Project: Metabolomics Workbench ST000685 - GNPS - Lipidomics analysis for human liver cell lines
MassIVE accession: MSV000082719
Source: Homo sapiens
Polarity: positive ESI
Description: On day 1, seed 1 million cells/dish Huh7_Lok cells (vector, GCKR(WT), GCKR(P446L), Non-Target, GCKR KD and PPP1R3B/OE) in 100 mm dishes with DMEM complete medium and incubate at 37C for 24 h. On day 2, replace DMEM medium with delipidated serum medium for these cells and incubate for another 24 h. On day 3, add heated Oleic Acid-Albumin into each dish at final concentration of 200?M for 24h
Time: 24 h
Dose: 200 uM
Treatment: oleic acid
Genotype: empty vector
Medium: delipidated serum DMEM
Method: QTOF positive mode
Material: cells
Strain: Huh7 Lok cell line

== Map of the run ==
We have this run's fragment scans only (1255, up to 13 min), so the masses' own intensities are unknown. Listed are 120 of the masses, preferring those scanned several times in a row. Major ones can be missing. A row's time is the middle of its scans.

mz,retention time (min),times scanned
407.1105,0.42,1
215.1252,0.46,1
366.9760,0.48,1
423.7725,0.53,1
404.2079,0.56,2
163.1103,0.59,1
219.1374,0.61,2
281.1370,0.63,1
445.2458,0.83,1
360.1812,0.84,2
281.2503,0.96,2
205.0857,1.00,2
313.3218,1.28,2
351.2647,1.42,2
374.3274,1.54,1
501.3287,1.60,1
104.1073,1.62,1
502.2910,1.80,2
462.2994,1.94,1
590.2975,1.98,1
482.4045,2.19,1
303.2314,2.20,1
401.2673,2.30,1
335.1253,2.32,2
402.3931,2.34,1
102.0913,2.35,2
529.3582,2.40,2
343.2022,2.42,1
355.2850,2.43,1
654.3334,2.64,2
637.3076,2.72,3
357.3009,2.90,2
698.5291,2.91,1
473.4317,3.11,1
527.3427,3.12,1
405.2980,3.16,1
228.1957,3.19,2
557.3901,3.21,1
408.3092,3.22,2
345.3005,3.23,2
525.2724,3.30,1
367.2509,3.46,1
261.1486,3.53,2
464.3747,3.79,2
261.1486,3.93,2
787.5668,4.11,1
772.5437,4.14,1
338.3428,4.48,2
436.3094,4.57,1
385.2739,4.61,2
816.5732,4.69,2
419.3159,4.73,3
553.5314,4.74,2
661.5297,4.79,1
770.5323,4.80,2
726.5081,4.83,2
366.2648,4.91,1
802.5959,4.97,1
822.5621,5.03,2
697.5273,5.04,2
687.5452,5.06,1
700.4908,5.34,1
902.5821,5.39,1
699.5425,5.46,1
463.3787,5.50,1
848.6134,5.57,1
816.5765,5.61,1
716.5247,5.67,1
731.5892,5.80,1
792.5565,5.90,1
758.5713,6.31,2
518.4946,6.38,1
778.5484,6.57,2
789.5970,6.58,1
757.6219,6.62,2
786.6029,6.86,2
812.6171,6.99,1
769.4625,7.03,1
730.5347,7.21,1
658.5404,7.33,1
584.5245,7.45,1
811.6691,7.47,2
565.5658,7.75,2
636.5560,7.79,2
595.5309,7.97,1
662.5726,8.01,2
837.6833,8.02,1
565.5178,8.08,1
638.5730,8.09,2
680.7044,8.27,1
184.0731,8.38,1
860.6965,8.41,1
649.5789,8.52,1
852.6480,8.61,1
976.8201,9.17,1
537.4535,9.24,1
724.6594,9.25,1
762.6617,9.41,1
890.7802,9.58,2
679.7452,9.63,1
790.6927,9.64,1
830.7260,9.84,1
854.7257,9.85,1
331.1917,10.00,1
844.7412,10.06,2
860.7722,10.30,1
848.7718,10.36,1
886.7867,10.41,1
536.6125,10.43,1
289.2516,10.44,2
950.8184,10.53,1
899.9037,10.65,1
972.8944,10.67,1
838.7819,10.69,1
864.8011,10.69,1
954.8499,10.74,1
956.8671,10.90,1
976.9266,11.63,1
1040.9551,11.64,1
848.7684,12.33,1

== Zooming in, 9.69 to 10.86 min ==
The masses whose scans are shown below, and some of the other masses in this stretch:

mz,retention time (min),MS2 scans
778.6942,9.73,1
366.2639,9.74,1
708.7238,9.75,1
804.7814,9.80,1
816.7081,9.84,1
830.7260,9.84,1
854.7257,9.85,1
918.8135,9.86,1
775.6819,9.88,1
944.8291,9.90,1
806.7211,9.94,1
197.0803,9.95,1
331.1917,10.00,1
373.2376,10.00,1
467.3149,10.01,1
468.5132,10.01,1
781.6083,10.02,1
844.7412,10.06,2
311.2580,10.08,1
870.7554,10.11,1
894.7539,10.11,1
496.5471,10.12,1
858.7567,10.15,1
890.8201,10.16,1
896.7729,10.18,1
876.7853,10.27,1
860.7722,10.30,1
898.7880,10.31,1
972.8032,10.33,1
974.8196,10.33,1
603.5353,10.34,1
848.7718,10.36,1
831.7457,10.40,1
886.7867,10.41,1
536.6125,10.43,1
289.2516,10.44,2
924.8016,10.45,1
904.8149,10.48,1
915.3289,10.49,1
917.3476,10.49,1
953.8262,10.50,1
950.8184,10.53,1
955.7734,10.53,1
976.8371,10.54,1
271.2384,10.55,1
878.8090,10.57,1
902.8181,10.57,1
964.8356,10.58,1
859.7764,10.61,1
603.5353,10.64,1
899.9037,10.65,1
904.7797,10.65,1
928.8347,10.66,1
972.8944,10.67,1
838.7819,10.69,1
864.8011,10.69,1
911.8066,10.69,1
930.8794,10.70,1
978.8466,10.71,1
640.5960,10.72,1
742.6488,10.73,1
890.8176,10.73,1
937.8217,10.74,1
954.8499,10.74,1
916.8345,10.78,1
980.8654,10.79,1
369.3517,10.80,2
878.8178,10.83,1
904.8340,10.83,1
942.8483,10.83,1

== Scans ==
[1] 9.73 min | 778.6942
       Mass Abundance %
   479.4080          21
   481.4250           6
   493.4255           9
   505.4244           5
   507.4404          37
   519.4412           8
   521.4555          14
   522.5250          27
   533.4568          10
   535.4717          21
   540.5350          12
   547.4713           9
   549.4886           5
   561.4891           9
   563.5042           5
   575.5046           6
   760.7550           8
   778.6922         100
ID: Composition C48H92NO6+; not identified further. Confidence 1.00.
Peaks:
  778.6922 C48H92NO6+ precursor
  575.5046 C37H67O4+
  563.5042 C36H67O4+
  561.4891 C36H65O4+
  549.4886 C35H65O4+
  547.4713 C35H63O4+
  540.5350 C34H70NO3+
  535.4717 C34H63O4+
  533.4568 C34H61O4+
  522.5250 C34H68NO2+
  521.4555 C33H61O4+
  519.4412 C33H59O4+
  507.4404 C32H59O4+
  505.4244 C32H57O4+
  493.4255 C31H57O4+
  481.4250 C30H57O4+
  479.4080 C30H55O4+

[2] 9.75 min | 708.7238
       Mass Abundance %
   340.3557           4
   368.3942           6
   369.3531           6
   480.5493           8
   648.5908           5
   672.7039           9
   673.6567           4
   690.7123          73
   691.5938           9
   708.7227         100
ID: Likely formula C46H93NO3 ([M+H]+, ion C46H94NO3+). Confidence 0.96. Likely class: Sphingolipids.
Peaks:
  708.7227 C46H94NO3+ precursor
  690.7123 C46H92NO2+ (H2O lost)
  672.7039 C46H90NO+ (2 H2O lost)
  480.5493 C33H70N+
  369.3531 C27H45+
  340.3557 C22H46NO+

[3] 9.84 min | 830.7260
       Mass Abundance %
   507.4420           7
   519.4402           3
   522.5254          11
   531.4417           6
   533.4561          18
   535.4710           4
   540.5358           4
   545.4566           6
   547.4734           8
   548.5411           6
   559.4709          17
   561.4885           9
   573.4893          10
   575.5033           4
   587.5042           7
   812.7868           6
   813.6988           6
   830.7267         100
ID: Composition C52H96NO6+; not identified further. Confidence 0.97. Likely class: Glycerolipids.
Peaks:
  830.7267 C52H96NO6+ precursor
  813.6988 C52H93O6+ (NH3 lost)
  587.5042 C38H67O4+
  575.5033 C37H67O4+
  573.4893 C37H65O4+
  561.4885 C36H65O4+
  559.4709 C36H63O4+
  548.5411 C36H70NO2+
  547.4734 C35H63O4+
  545.4566 C35H61O4+
  540.5358 C34H70NO3+
  535.4710 C34H63O4+
  533.4561 C34H61O4+
  531.4417 C34H59O4+
  522.5254 C34H68NO2+
  519.4402 C33H59O4+
  507.4420 C32H59O4+

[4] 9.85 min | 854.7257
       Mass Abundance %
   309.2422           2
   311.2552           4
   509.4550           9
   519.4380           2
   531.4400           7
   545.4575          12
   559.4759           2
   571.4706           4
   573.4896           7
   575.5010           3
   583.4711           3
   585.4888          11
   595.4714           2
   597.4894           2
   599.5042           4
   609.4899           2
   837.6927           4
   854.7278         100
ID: Composition C54H96NO6+; not identified further. Confidence 0.98.
Peaks:
  854.7278 C54H96NO6+ precursor
  837.6927 C54H93O6+ (NH3 lost)
  609.4899 C40H65O4+
  599.5042 C39H67O4+
  597.4894 C39H65O4+
  595.4714 C39H63O4+
  585.4888 C38H65O4+
  583.4711 C38H63O4+
  575.5010 C37H67O4+
  573.4896 C37H65O4+
  571.4706 C37H63O4+
  545.4575 C35H61O4+
  531.4400 C34H59O4+
  519.4380 C33H59O4+
  509.4550 C32H61O4+
  311.2552 C19H35O3+
  309.2422 C19H33O3+

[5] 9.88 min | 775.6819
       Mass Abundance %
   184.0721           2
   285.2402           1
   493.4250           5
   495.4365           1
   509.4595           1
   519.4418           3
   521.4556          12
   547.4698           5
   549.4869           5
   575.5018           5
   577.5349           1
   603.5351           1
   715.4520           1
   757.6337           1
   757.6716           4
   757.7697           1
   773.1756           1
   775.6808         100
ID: Likely formula C49H90O6 ([M+H]+, ion C49H91O6+). Confidence 0.97. Likely class: Glycerolipids.
Peaks:
  775.6808 C49H91O6+ precursor
  757.6716 C49H89O5+ (H2O lost)
  603.5351 C39H71O4+ (C10H20O2 lost)
  575.5018 C37H67O4+
  549.4869 C35H65O4+
  547.4698 C35H63O4+
  521.4556 C33H61O4+
  519.4418 C33H59O4+
  495.4365 C31H59O4+
  493.4250 C31H57O4+
  285.2402 C17H33O3+

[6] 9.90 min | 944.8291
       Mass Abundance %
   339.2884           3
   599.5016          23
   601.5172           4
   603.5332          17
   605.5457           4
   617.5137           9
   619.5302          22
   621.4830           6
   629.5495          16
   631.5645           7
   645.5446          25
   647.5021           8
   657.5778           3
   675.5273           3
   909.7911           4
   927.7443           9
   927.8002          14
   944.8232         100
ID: Likely formula C59H106O7 ([M+NH4]+, ion C59H110NO7+). Confidence 0.94. Likely class: Glycerolipids.
Peaks:
  944.8232 C59H110NO7+ precursor
  927.8002 C59H107O7+ (NH3 lost)
  909.7911 C59H105O6+ (H2O + NH3 lost)
  657.5778 C43H77O4+
  645.5446 C41H73O5+
  631.5645 C41H75O4+
  629.5495 C41H73O4+
  619.5302 C39H71O5+
  617.5137 C39H69O5+
  605.5457 C39H73O4+
  603.5332 C39H71O4+
  601.5172 C39H69O4+
  599.5016 C39H67O4+
  339.2884 C21H39O3+

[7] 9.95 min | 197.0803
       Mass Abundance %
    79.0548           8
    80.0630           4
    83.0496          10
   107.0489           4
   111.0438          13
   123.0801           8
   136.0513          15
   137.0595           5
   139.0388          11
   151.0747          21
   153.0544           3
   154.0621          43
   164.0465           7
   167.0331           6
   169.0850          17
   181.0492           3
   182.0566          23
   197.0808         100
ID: Composition C10H13O4+; not identified further. Confidence 1.00.
Peaks:
  197.0808 C10H13O4+ precursor
  182.0566 C9H10O4+•
  181.0492 C9H9O4+ (CH4 lost)
  169.0850 C9H13O3+ (CO lost)
  167.0331 C8H7O4+ (C2H6 lost)
  164.0465 C9H8O3+•
  154.0621 C8H10O3+•
  153.0544 C8H9O3+ (C2H4O lost)
  151.0747 C9H11O2+ (CH2O2 lost)
  139.0388 C7H7O3+ (C3H6O lost)
  137.0595 C8H9O2+ (C2H4O2 lost)
  136.0513 C8H8O2+•
  123.0801 C8H11O+ (C2H2O3 lost)
  111.0438 C6H7O2+ (C4H6O2 lost)
  107.0489 C7H7O+ (C3H6O3 lost)
  83.0496 C5H7O+ (C5H6O3 lost)
  79.0548 C6H7+ (C4H6O4 lost)

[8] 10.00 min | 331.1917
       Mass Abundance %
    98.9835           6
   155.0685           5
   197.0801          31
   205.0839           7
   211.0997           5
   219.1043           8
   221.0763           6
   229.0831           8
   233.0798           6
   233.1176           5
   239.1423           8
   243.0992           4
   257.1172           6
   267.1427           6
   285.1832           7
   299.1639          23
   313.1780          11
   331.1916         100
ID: Composition C20H27O4+; not identified further. Confidence 0.97.
Peaks:
  331.1916 C20H27O4+ precursor
  313.1780 C20H25O3+ (H2O lost)
  299.1639 C19H23O3+ (CH4O lost)
  285.1832 C19H25O2+ (CH2O2 lost)
  257.1172 C16H17O3+ (C4H10O lost)
  239.1423 C17H19O+ (C3H8O3 lost)
  233.1176 C14H17O3+ (C6H10O lost)
  233.0798 C13H13O4+ (C7H14 lost)
  197.0801 C10H13O4+ (C10H14 lost)

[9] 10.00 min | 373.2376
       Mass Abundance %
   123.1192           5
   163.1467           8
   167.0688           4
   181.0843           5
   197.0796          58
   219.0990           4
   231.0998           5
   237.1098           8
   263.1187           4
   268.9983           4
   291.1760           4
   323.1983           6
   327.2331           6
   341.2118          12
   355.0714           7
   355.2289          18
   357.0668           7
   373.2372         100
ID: Composition C23H33O4+; not identified further. Confidence 0.98.
Peaks:
  373.2372 C23H33O4+ precursor
  341.2118 C22H29O3+ (CH4O lost)
  327.2331 C22H31O2+ (CH2O2 lost)
  323.1983 C22H27O2+
  291.1760 C21H23O+
  231.0998 C14H15O3+ (C9H18O lost)
  197.0796 C10H13O4+ (C13H20 lost)
  181.0843 C10H13O3+ (C13H20O lost)
  167.0688 C9H11O3+
  163.1467 C12H19+
Ranked candidates for C23H32O4 [M+H]+:
  Metachromin T, COc1cc(OC)c2c(c1O)C=CC(C)(CCC1(C)CCC=C(C)C1C)O2 0.05
  CC=C(CC1=C(C)C(=O)C(OC)=C(OC)C1=O)CC(C)(C)CC=C1CC1C 0.04
  COC1=CC(=O)C(OC)=C(CC2(C)C(C)CCC3(C)C(C)=CCCC32)C1=O 0.03
  something else 0.88

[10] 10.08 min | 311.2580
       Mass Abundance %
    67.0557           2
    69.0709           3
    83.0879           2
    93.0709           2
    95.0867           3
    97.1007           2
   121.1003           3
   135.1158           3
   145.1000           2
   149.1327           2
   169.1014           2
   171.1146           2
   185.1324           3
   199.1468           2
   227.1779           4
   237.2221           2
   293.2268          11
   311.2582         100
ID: Best ion formula, uncertain: C19H35O3+.

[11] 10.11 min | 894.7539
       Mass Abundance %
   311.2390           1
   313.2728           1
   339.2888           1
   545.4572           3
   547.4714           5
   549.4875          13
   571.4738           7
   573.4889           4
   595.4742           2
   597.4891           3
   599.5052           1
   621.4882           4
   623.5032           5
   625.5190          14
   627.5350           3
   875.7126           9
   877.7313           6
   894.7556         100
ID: triacylglycerol; TG 54:7; C57H96O6; [M+NH4]+. Sum composition; the individual chains are not resolved.
Peaks:
  894.7556 C57H100NO6+ precursor
  877.7313 C57H97O6+ (NH3 lost)
  627.5350 C41H71O4+
  625.5190 C41H69O4+
  623.5032 C41H67O4+
  621.4882 C41H65O4+
  599.5052 C39H67O4+
  597.4891 C39H65O4+
  595.4742 C39H63O4+
  573.4889 C37H65O4+
  571.4738 C37H63O4+
  549.4875 C35H65O4+
  547.4714 C35H63O4+
  545.4572 C35H61O4+
  339.2888 C21H39O3+
  313.2728 C19H37O3+

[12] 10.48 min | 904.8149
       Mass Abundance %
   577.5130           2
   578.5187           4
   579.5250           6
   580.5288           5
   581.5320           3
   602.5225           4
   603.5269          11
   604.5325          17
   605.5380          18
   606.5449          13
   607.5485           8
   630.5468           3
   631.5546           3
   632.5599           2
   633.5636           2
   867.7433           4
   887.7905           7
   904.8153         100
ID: Precursor loses NH3 to 887.7905. No formula scored well. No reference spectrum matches. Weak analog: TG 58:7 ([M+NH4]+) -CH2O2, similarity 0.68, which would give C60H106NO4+.

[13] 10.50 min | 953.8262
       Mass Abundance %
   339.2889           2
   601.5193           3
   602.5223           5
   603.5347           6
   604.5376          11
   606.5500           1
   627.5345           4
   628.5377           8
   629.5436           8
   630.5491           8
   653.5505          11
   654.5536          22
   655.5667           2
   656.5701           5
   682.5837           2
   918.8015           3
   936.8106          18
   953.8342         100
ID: No formula scored well. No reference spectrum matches. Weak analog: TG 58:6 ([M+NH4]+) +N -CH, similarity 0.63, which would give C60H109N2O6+.

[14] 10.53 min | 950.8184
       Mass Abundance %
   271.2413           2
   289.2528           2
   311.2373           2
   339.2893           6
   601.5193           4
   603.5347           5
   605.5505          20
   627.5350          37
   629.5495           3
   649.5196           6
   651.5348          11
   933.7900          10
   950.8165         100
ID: Level 3: TG 58:7 | C61H104O6 | [M+NH4]+. Only the total of carbons and double bonds is known.
Peaks:
  950.8165 C61H108NO6+ precursor
  933.7900 C61H105O6+ (NH3 lost)
  651.5348 C43H71O4+
  649.5196 C43H69O4+
  629.5495 C41H73O4+
  627.5350 C41H71O4+
  605.5505 C39H73O4+
  603.5347 C39H71O4+
  601.5193 C39H69O4+
  339.2893 C21H39O3+
  311.2373 C22H31O+
  289.2528 C20H33O+
  271.2413 C20H31+

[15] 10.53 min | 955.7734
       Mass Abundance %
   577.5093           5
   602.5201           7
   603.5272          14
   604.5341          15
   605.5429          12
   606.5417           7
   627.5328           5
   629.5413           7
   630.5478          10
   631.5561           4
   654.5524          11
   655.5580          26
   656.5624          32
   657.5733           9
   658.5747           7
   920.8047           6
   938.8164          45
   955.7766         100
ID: Appears at about the same time as scan 14, and the two masses fit one molecule, C61H104O6, as [M+NH4]+ there and [M+Na]+ here. That would make the ion C61H104NaO6+.

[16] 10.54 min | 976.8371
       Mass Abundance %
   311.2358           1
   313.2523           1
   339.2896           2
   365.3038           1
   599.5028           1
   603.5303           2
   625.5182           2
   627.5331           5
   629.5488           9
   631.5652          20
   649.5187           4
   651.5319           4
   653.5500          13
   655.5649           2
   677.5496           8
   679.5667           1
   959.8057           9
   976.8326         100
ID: triacylglycerol; TG 60:8; C63H106O6; [M+NH4]+. Sum composition; the individual chains are not resolved.
Peaks:
  976.8326 C63H110NO6+ precursor
  959.8057 C63H107O6+ (NH3 lost)
  679.5667 C45H75O4+
  677.5496 C45H73O4+
  655.5649 C43H75O4+
  653.5500 C43H73O4+
  651.5319 C43H71O4+
  649.5187 C43H69O4+
  631.5652 C41H75O4+
  629.5488 C41H73O4+
  627.5331 C41H71O4+
  625.5182 C41H69O4+
  603.5303 C39H71O4+
  599.5028 C39H67O4+
  365.3038 C23H41O3+
  339.2896 C21H39O3+
  313.2523 C22H33O+
  311.2358 C22H31O+

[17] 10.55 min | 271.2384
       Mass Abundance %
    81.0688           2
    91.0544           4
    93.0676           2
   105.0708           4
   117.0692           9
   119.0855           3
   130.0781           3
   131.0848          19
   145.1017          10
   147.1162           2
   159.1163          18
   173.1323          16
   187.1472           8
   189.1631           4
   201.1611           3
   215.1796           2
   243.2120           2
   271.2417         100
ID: Candidate ion formulas, none certain: C15H31N2O2+ 0.14. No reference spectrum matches.

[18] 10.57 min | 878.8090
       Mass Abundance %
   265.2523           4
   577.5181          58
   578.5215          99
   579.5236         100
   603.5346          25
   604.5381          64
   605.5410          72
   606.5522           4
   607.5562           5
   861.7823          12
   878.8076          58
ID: Best ion formula, uncertain: C55H106NO6+. Confidence 0.86. Likely class: Glycerolipids. What was isolated is the M+2 isotope of that ion.

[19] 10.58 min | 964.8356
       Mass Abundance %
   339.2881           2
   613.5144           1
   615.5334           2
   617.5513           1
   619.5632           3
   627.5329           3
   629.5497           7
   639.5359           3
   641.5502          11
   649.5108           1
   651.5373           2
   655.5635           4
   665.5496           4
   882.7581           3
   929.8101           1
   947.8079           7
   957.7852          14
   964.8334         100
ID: Best ion formula, uncertain: C62H110NO6+. Confidence 0.90. Likely class: Glycerolipids.
Peaks:
  964.8334 C62H110NO6+ precursor
  947.8079 C62H107O6+ (NH3 lost)
  882.7581 C56H100NO6+ (C6H10 lost)
  665.5496 C44H73O4+
  655.5635 C43H75O4+
  651.5373 C43H71O4+
  641.5502 C42H73O4+
  639.5359 C42H71O4+
  629.5497 C41H73O4+
  627.5329 C41H71O4+
  619.5632 C40H75O4+
  617.5513 C40H73O4+
  615.5334 C40H71O4+
  613.5144 C40H69O4+
  339.2881 C21H39O3+

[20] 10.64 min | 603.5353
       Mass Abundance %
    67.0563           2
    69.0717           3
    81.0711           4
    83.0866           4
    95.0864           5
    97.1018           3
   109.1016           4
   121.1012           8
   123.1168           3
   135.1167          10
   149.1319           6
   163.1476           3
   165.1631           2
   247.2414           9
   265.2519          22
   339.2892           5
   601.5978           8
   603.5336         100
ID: Likely formula C39H72O5 ([M+H-H2O]+, ion C39H71O4+). Confidence 0.92.
Peaks:
  603.5336 C39H71O4+ precursor
  339.2892 C21H39O3+
  265.2519 C18H33O+
  247.2414 C18H31+
  165.1631 C12H21+
  163.1476 C12H19+
  149.1319 C11H17+
  135.1167 C10H15+
  123.1168 C9H15+
  121.1012 C9H13+
  109.1016 C8H13+
  97.1018 C7H13+
  95.0864 C7H11+

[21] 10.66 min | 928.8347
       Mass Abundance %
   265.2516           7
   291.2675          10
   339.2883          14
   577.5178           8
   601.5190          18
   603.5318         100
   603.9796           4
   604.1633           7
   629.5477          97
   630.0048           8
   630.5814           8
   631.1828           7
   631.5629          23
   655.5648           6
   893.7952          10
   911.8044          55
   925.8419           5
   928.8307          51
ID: Level 3: TG 56:4 | C59H106O6 | [M+NH4]+. Only the total of carbons and double bonds is known.
Peaks:
  928.8307 C59H110NO6+ precursor
  911.8044 C59H107O6+ (NH3 lost)
  893.7952 C59H105O5+ (H2O + NH3 lost)
  655.5648 C43H75O4+
  631.5629 C41H75O4+
  630.5814 C41H76NO3+
  629.5477 C41H73O4+
  603.5318 C39H71O4+
  601.5190 C39H69O4+
  577.5178 C37H69O4+
  339.2883 C21H39O3+
  291.2675 C20H35O+
  265.2516 C18H33O+

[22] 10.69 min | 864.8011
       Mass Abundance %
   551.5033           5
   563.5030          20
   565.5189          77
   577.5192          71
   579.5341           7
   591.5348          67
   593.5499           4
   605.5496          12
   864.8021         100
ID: Lipid: TG 51:1 (C54H102O6, [M+NH4]+). Sum composition; the individual chains are not resolved.
Peaks:
  864.8021 C54H106NO6+ precursor
  605.5496 C39H73O4+
  593.5499 C38H73O4+
  591.5348 C38H71O4+
  579.5341 C37H71O4+
  577.5192 C37H69O4+
  565.5189 C36H69O4+
  563.5030 C36H67O4+
  551.5033 C35H67O4+

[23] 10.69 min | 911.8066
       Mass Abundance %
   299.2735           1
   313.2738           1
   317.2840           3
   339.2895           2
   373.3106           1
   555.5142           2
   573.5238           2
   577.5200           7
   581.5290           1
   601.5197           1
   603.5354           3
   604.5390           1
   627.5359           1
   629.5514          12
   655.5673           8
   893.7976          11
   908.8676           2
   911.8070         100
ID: Comes out with scan 21, and together they fit one molecule, C59H106O6, as [M+NH4]+ there and [M+H]+ here. So this ion is probably C59H107O6+.
Peaks:
  911.8070 C59H107O6+ precursor
  893.7976 C59H105O5+ (H2O lost)
  655.5673 C43H75O4+
  629.5514 C41H73O4+
  627.5359 C41H71O4+
  603.5354 C39H71O4+
  601.5197 C39H69O4+
  581.5290 C40H69O2+
  577.5200 C37H69O4+
  573.5238 C38H69O3+
  555.5142 C38H67O2+
  373.3106 C25H41O2+
  339.2895 C21H39O3+
  317.2840 C22H37O+
  313.2738 C19H37O3+
  299.2735 C22H35+

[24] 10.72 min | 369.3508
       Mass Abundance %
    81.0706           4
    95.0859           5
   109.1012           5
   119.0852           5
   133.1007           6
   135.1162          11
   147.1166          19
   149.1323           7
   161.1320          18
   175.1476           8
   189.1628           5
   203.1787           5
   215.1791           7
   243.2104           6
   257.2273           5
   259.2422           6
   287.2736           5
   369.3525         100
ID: Composition C27H45+; not identified further. Confidence 1.00. Likely class: Steroids and steroid derivatives.
Peaks:
  369.3525 C27H45+ precursor
  287.2736 C21H35+ (C6H10 lost)
  259.2422 C19H31+ (C8H14 lost)
  257.2273 C19H29+ (C8H16 lost)
  243.2104 C18H27+ (C9H18 lost)
  215.1791 C16H23+ (C11H22 lost)
  203.1787 C15H23+ (C12H22 lost)
  189.1628 C14H21+ (C13H24 lost)
  175.1476 C13H19+ (C14H26 lost)
  161.1320 C12H17+
  149.1323 C11H17+
  147.1166 C11H15+
  135.1162 C10H15+
  133.1007 C10H13+
  119.0852 C9H11+
  109.1012 C8H13+
  95.0859 C7H11+
  81.0706 C6H9+

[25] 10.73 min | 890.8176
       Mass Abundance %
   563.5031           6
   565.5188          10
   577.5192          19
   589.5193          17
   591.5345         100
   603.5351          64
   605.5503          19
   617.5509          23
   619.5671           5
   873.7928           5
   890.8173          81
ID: triacylglycerol; TG 53:2; C56H104O6; [M+NH4]+. Only the total of carbons and double bonds is known.
Peaks:
  890.8173 C56H108NO6+ precursor
  873.7928 C56H105O6+ (NH3 lost)
  619.5671 C40H75O4+
  617.5509 C40H73O4+
  605.5503 C39H73O4+
  603.5351 C39H71O4+
  591.5345 C38H71O4+
  589.5193 C38H69O4+
  577.5192 C37H69O4+
  565.5188 C36H69O4+
  563.5031 C36H67O4+

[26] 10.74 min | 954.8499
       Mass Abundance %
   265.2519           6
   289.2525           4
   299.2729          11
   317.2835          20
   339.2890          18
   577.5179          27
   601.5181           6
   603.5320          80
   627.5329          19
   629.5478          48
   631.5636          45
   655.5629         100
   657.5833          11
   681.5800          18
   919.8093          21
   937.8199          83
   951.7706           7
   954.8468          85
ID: Level 3: TG 58:5 | C61H108O6 | [M+NH4]+. Sum composition; the individual chains are not resolved.
Peaks:
  954.8468 C61H112NO6+ precursor
  937.8199 C61H109O6+ (NH3 lost)
  919.8093 C61H107O5+ (H2O + NH3 lost)
  681.5800 C45H77O4+
  657.5833 C43H77O4+
  655.5629 C43H75O4+
  631.5636 C41H75O4+
  629.5478 C41H73O4+
  627.5329 C41H71O4+
  603.5320 C39H71O4+
  601.5181 C39H69O4+
  577.5179 C37H69O4+
  339.2890 C21H39O3+
  317.2835 C22H37O+
  299.2729 C22H35+
  289.2525 C20H33O+
  265.2519 C18H33O+

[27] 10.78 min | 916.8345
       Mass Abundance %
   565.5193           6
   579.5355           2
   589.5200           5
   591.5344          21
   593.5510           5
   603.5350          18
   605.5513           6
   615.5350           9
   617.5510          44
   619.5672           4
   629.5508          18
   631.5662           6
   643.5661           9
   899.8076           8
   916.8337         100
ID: [M+NH4]+ of TG 55:3, C58H106O6 (rule-based lipid annotation).
Peaks:
  916.8337 C58H110NO6+ precursor
  899.8076 C58H107O6+ (NH3 lost)
  643.5661 C42H75O4+
  631.5662 C41H75O4+
  629.5508 C41H73O4+
  619.5672 C40H75O4+
  617.5510 C40H73O4+
  615.5350 C40H71O4+
  605.5513 C39H73O4+
  603.5350 C39H71O4+
  593.5510 C38H73O4+
  591.5344 C38H71O4+
  589.5200 C38H69O4+
  579.5355 C37H71O4+
  565.5193 C36H69O4+

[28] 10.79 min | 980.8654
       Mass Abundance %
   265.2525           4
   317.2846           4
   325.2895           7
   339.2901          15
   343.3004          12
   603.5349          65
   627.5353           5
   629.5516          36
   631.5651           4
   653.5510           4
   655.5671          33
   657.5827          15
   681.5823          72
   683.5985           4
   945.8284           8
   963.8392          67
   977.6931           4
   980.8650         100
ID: [M+NH4]+ of TG 60:6, C63H110O6 (rule-based lipid annotation).
Peaks:
  980.8650 C63H114NO6+ precursor
  963.8392 C63H111O6+ (NH3 lost)
  945.8284 C63H109O5+ (H2O + NH3 lost)
  683.5985 C45H79O4+
  681.5823 C45H77O4+
  657.5827 C43H77O4+
  655.5671 C43H75O4+
  653.5510 C43H73O4+
  631.5651 C41H75O4+
  629.5516 C41H73O4+
  627.5353 C41H71O4+
  603.5349 C39H71O4+
  343.3004 C24H39O+
  339.2901 C21H39O3+
  325.2895 C24H37+
  317.2846 C22H37O+
  265.2525 C18H33O+

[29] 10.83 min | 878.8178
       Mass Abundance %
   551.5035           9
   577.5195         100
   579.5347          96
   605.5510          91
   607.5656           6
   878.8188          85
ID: [M+NH4]+ of TG 52:1, C55H104O6 (rule-based lipid annotation). Sum composition; the individual chains are not resolved.
Peaks:
  878.8188 C55H108NO6+ precursor
  607.5656 C39H75O4+
  605.5510 C39H73O4+
  579.5347 C37H71O4+
  577.5195 C37H69O4+
  551.5035 C35H67O4+

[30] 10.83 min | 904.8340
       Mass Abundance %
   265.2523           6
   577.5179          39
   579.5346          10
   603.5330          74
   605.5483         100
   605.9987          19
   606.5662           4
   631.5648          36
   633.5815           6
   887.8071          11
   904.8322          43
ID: Lipid: TG 54:2 (C57H106O6, [M+NH4]+). Sum composition; the individual chains are not resolved.
Peaks:
  904.8322 C57H110NO6+ precursor
  887.8071 C57H107O6+ (NH3 lost)
  633.5815 C41H77O4+
  631.5648 C41H75O4+
  605.5483 C39H73O4+
  603.5330 C39H71O4+
  579.5346 C37H71O4+
  577.5179 C37H69O4+
  265.2523 C18H33O+

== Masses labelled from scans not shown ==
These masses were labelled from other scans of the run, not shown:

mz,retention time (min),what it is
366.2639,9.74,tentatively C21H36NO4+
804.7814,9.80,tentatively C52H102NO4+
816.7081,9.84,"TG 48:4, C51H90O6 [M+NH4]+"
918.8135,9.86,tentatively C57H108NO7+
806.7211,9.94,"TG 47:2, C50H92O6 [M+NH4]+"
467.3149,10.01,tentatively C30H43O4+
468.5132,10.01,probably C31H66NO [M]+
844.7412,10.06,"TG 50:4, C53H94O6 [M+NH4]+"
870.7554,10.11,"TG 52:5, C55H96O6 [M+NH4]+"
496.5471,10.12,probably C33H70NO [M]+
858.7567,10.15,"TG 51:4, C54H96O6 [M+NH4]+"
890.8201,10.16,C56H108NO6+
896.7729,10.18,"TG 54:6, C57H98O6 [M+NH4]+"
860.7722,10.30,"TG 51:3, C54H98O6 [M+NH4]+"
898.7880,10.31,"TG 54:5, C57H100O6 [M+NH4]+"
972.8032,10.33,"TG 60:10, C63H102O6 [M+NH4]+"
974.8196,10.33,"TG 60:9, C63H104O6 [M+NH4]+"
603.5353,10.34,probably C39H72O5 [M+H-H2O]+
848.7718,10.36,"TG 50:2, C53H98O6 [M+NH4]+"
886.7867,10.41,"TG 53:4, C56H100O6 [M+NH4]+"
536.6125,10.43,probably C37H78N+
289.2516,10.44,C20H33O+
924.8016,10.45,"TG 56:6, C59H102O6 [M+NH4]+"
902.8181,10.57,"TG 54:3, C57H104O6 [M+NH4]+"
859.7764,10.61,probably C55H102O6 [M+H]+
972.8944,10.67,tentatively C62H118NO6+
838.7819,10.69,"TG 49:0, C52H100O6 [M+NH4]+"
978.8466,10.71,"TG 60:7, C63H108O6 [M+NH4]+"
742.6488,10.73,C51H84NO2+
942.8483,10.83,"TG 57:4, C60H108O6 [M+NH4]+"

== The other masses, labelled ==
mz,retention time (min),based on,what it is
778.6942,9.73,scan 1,C48H92NO6+
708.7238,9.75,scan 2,probably C46H93NO3 [M+H]+
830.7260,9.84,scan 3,C52H96NO6+
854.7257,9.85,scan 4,C54H96NO6+
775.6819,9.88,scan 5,probably C49H90O6 [M+H]+
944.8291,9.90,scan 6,probably C59H106O7 [M+NH4]+
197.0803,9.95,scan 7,C10H13O4+
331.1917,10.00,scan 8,C20H27O4+
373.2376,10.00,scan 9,C23H33O4+
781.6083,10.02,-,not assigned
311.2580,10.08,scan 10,tentatively C19H35O3+
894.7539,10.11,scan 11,"TG 54:7, C57H96O6 [M+NH4]+"
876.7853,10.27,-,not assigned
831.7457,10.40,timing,probably [M+H]+ of the molecule that gives 848.7718 (TG 50:2)
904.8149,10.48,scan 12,not assigned
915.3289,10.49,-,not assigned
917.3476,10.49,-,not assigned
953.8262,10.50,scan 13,not assigned
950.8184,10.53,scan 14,"TG 58:7, C61H104O6 [M+NH4]+"
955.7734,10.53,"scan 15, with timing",probably [M+Na]+ of the molecule that gives 950.8184 (TG 58:7)
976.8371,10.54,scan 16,"TG 60:8, C63H106O6 [M+NH4]+"
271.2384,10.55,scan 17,not assigned
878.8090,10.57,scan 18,perhaps an isotope peak of C55H106NO6+
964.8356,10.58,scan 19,tentatively C62H110NO6+
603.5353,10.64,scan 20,probably C39H72O5 [M+H-H2O]+
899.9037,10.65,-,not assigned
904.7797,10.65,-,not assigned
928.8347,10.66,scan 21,"TG 56:4, C59H106O6 [M+NH4]+"
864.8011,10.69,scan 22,"TG 51:1, C54H102O6 [M+NH4]+"
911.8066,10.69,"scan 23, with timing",probably [M+H]+ of the molecule that gives 928.8347 (TG 56:4)
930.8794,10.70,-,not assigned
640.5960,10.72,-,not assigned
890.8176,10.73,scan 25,"TG 53:2, C56H104O6 [M+NH4]+"
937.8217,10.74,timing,probably [M+H]+ of the molecule that gives 954.8499 (TG 58:5)
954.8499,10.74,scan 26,"TG 58:5, C61H108O6 [M+NH4]+"
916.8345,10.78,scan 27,"TG 55:3, C58H106O6 [M+NH4]+"
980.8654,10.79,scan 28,"TG 60:6, C63H110O6 [M+NH4]+"
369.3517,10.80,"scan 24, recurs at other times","C27H45+ (perhaps background, or a peak's tail)"
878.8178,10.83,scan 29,"TG 52:1, C55H104O6 [M+NH4]+"
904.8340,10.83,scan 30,"TG 54:2, C57H106O6 [M+NH4]+"

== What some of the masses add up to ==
- At 10.36 min, 2 masses probably come from one molecule, TG 50:2 (C53H98O6): 848.7718 [M+NH4]+ and 831.7457 [M+H]+.
- At 10.53 min, 2 masses probably come from one molecule, TG 58:7 (C61H104O6): 950.8184 [M+NH4]+ and 955.7734 [M+Na]+.
- At 10.66 min, 2 masses probably come from one molecule, TG 56:4 (C59H106O6): 928.8347 [M+NH4]+ and 911.8066 [M+H]+.
- At 10.74 min, 2 masses probably come from one molecule, TG 58:5 (C61H108O6): 954.8499 [M+NH4]+ and 937.8217 [M+H]+.